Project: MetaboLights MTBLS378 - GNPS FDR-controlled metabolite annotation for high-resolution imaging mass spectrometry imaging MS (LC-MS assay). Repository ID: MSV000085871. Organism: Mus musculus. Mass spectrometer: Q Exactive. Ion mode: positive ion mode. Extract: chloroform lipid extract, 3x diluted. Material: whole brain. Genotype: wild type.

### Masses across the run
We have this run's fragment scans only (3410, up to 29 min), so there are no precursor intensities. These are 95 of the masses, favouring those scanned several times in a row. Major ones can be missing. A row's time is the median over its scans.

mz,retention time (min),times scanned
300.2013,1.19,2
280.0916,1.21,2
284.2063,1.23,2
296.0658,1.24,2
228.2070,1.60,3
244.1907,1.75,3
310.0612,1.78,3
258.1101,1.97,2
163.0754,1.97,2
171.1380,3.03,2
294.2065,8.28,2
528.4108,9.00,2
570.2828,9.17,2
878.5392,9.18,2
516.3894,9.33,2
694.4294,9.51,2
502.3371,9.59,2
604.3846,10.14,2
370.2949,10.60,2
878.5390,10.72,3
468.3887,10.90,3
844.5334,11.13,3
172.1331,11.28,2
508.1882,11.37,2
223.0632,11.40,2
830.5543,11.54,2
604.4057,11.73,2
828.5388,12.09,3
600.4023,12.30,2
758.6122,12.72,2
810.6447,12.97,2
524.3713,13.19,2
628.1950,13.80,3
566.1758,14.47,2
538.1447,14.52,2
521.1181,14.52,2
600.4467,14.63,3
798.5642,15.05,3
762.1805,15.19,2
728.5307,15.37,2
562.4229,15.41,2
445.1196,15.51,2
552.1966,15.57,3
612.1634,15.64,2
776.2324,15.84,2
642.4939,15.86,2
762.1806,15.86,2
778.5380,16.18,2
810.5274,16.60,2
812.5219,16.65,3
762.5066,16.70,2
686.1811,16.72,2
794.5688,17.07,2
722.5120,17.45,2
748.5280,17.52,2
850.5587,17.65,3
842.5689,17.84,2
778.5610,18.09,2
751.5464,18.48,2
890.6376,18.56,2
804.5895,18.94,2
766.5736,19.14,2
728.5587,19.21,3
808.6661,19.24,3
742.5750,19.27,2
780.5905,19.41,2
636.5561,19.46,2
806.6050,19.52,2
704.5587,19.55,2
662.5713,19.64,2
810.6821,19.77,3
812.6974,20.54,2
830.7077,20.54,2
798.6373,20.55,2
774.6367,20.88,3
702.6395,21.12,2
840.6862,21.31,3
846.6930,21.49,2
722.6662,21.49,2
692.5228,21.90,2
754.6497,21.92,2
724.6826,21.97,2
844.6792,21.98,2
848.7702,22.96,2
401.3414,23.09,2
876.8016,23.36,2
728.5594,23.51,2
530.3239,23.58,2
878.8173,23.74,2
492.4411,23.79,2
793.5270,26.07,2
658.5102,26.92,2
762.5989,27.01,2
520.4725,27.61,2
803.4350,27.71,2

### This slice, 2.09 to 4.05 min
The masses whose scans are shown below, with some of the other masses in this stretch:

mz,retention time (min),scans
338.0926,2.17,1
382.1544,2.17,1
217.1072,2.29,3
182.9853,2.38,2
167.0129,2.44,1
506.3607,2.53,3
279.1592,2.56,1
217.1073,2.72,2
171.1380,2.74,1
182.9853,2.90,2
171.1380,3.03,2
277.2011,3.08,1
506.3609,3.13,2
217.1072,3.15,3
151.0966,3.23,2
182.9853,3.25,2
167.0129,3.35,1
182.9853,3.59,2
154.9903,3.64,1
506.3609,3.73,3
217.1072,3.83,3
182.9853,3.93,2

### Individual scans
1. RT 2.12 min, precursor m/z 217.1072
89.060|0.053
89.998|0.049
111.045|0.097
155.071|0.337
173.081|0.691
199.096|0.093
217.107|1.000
[M+H]+ of C10H16O5; best candidate, uncertain: Lactone G (AA-DEG), O=C1CCCCC(=O)OCCOCCO1. This scan alone may not settle the call. (p = 0.58).
Peak assignments: m/z 89.060 C4H9O2+; m/z 111.045 C6H7O2+; m/z 155.071 C8H11O3+ (loss of C2H6O2); m/z 173.081 C8H13O4+ (loss of C2H4O); m/z 199.096 C10H15O4+ (loss of H2O); m/z 217.107 C10H17O5+ precursor
Chance of each structure for C10H16O5 [M+H]+: Lactone G (AA-DEG), O=C1CCCCC(=O)OCCOCCO1 58%; other 42%

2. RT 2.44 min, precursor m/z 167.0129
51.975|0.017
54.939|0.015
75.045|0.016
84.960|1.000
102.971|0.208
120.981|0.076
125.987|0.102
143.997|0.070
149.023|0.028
Likely inorganic or metal-containing ion. (p = 0.80)

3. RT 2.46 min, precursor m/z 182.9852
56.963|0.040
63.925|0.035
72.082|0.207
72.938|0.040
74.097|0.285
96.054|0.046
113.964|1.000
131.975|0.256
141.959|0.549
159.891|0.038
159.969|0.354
Likely inorganic or metal-containing ion. (p = 0.80)

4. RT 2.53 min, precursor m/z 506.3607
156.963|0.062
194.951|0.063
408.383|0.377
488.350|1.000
Best ion formula, uncertain: C26H53NO6P+. (p = 0.86).
Peak assignments: m/z 408.383 C26H50NO2+ (loss of H3PO4); m/z 488.350 C26H51NO5P+ (loss of H2O)
Chance of each structure for C26H52NO6P [M+H]+: C=CCCCCCCCCCCCCCCCCCCCCC(=O)NCC(O)COP(=O)(O)O 10%; other 90%

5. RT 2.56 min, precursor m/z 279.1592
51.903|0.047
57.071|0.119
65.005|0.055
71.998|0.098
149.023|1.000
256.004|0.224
Tentatively Dibutyl phthalate, CCCCOC(=O)c1ccccc1C(=O)OCCCC or a related isomer (C16H22O4, [M+H]+). (p = 0.52). Class: Benzene and substituted derivatives.
Peak assignments: m/z 57.071 C4H9+; m/z 149.023 C8H5O3+

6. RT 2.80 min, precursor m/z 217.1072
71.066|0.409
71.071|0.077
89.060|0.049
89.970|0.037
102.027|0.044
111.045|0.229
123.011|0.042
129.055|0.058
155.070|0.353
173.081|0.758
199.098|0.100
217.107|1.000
[M+H]+ of C10H16O5; best candidate, uncertain: Lactone G (AA-DEG), O=C1CCCCC(=O)OCCOCCO1. This scan alone may not settle the call. (p = 0.58).
Peak assignments: m/z 89.060 C4H9O2+; m/z 111.045 C6H7O2+; m/z 129.055 C6H9O3+ (loss of C4H8O2); m/z 155.070 C8H11O3+ (loss of C2H6O2); m/z 173.081 C8H13O4+ (loss of C2H4O); m/z 199.098 C10H15O4+ (loss of H2O); m/z 217.107 C10H17O5+ precursor
Chance of each structure for C10H16O5 [M+H]+: Lactone G (AA-DEG), O=C1CCCCC(=O)OCCOCCO1 58%; other 42%

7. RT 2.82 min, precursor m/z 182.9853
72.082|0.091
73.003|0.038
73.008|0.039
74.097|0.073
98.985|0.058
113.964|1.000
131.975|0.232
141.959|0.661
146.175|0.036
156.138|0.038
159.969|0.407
Likely inorganic or metal-containing ion. (p = 0.80)

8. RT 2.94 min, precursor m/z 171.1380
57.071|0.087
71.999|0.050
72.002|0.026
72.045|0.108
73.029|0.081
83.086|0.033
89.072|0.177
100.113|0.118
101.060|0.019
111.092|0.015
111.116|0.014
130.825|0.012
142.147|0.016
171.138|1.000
Likely formula C10H18O2 ([M+H]+, ion C10H19O2+).

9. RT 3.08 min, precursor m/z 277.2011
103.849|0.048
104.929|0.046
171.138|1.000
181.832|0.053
Likely formula C14H28O5 ([M+H]+, ion C14H29O5+). (p = 0.79).
Peak assignments: m/z 171.138 C10H19O2+
Chance of each structure for C14H28O5 [M+H]+: 2-[2-(2-hydroxyethoxy)ethoxy]ethyl octanoate, CCCCCCCC(=O)OCCOCCOCCO 28%; 2-[2-(2-hydroxyethoxy)ethoxy]ethyl 2-ethylhexanoate, CCCCC(CC)C(=O)OCCOCCOCCO 5%; other 67%

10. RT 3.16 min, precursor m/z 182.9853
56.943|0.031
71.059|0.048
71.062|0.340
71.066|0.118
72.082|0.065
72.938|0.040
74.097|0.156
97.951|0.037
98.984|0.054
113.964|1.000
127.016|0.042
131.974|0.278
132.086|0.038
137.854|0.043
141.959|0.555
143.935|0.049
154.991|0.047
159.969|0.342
Likely inorganic or metal-containing ion. (p = 0.80)

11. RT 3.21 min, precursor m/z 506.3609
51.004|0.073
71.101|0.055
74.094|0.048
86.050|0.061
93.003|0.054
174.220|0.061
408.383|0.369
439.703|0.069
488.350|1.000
Likely the lipid CerP 26:1;O2 (C26H52NO6P, [M+H]+). This scan alone may not settle the call. (p = 0.75).
Peak assignments: m/z 408.383 C26H50NO2+ (loss of H3PO4); m/z 488.350 C26H51NO5P+ (loss of H2O)

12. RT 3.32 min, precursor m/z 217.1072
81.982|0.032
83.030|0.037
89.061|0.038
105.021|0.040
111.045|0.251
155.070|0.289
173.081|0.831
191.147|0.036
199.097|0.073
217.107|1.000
[M+H]+ of C10H16O5; best candidate, uncertain: Lactone G (AA-DEG), O=C1CCCCC(=O)OCCOCCO1. This scan alone may not settle the call. (p = 0.58).
Peak assignments: m/z 89.061 C4H9O2+; m/z 111.045 C6H7O2+; m/z 155.070 C8H11O3+ (loss of C2H6O2); m/z 173.081 C8H13O4+ (loss of C2H4O); m/z 199.097 C10H15O4+ (loss of H2O); m/z 217.107 C10H17O5+ precursor
Chance of each structure for C10H16O5 [M+H]+: Lactone G (AA-DEG), O=C1CCCCC(=O)OCCOCCO1 58%; other 42%

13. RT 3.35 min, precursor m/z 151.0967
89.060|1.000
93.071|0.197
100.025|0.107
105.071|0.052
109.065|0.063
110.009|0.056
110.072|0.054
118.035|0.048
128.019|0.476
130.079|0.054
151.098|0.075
Tentatively Triethylene glycol, OCCOCCOCCO or a related isomer (C6H14O4, [M+H]+). (p = 0.52). Class: Organooxygen compounds.
Peak assignments: m/z 89.060 C4H9O2+ (loss of C2H6O2); m/z 151.098 C6H15O4+ precursor
Chance of each structure for C6H14O4 [M+H]+: Triethylene glycol, OCCOCCOCCO 46%; other 54%

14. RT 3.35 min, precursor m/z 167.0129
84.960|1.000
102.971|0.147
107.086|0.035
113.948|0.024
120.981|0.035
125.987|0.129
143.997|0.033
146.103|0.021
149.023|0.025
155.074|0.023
Likely calcium adduct ion: CaC5H7N2O2+. (p = 0.89)

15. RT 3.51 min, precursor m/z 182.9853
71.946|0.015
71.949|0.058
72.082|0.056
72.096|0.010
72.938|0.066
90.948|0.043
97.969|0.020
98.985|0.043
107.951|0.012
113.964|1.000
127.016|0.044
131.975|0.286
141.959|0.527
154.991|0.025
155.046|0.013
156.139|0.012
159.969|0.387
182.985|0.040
Likely inorganic or metal-containing ion. (p = 0.80)

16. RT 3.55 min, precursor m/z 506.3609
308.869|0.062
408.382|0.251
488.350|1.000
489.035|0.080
Best ion formula, uncertain: C26H53NO6P+. (p = 0.89).
Peak assignments: m/z 408.382 C26H50NO2+ (loss of H3PO4); m/z 488.350 C26H51NO5P+ (loss of H2O)

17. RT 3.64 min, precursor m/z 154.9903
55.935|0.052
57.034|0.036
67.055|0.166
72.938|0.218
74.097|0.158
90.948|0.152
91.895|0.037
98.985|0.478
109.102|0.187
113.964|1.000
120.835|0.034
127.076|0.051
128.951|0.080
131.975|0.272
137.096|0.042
Likely inorganic or metal-containing ion. (p = 0.80)

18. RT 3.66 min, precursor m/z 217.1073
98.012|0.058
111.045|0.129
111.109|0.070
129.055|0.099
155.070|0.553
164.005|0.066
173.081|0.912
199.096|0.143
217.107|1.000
[M+H]+ of C10H16O5; best candidate, uncertain: Lactone G (AA-DEG), O=C1CCCCC(=O)OCCOCCO1. This scan alone may not settle the call. (p = 0.55).
Peak assignments: m/z 111.045 C6H7O2+; m/z 129.055 C6H9O3+ (loss of C4H8O2); m/z 155.070 C8H11O3+ (loss of C2H6O2); m/z 173.081 C8H13O4+ (loss of C2H4O); m/z 199.096 C10H15O4+ (loss of H2O); m/z 217.107 C10H17O5+ precursor
Chance of each structure for C10H16O5 [M+H]+: Lactone G (AA-DEG), O=C1CCCCC(=O)OCCOCCO1 55%; other 45%

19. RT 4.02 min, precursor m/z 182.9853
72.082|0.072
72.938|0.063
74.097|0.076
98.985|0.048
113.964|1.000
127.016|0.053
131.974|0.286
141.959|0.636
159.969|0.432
Likely inorganic or metal-containing ion. (p = 0.80)

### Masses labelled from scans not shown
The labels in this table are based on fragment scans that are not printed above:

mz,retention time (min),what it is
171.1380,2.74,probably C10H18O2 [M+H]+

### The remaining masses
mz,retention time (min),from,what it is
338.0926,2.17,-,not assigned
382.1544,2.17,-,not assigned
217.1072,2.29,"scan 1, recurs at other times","tentatively Lactone G (AA-DEG), C10H16O5 [M+H]+, usually a lab contaminant (perhaps background, or a peak's tail)"
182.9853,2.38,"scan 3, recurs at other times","probably an inorganic or metal-containing ion (perhaps background, or a peak's tail)"
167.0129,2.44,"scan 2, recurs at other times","probably an inorganic or metal-containing ion (perhaps background, or a peak's tail)"
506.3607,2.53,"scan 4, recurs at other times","tentatively C26H53NO6P+ (perhaps background, or a peak's tail)"
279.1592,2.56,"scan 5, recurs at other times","tentatively Dibutyl phthalate or an isomer, C16H22O4 [M+H]+, usually a lab contaminant (perhaps background, or a peak's tail)"
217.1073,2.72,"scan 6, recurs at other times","tentatively Lactone G (AA-DEG), C10H16O5 [M+H]+, usually a lab contaminant (perhaps background, or a peak's tail)"
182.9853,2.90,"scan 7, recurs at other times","probably an inorganic or metal-containing ion (perhaps background, or a peak's tail)"
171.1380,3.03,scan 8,probably C10H18O2 [M+H]+
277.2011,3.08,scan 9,probably C14H28O5 [M+H]+
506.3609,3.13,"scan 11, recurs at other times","likely CerP 26:1;O2, C26H52NO6P [M+H]+, often an added standard (perhaps background, or a peak's tail)"
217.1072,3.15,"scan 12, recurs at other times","tentatively Lactone G (AA-DEG), C10H16O5 [M+H]+, usually a lab contaminant (perhaps background, or a peak's tail)"
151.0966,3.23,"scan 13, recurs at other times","tentatively Triethylene glycol or an isomer, C6H14O4 [M+H]+, usually a lab contaminant (perhaps background, or a peak's tail)"
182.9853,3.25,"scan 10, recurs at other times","probably an inorganic or metal-containing ion (perhaps background, or a peak's tail)"
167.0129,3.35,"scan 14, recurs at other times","probably a calcium adduct ion (perhaps background, or a peak's tail)"
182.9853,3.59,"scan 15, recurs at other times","probably an inorganic or metal-containing ion (perhaps background, or a peak's tail)"
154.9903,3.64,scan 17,probably an inorganic or metal-containing ion
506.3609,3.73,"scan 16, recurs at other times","tentatively C26H53NO6P+ (perhaps background, or a peak's tail)"
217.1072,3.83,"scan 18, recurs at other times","tentatively Lactone G (AA-DEG), C10H16O5 [M+H]+, usually a lab contaminant (perhaps background, or a peak's tail)"
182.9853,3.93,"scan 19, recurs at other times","probably an inorganic or metal-containing ion (perhaps background, or a peak's tail)"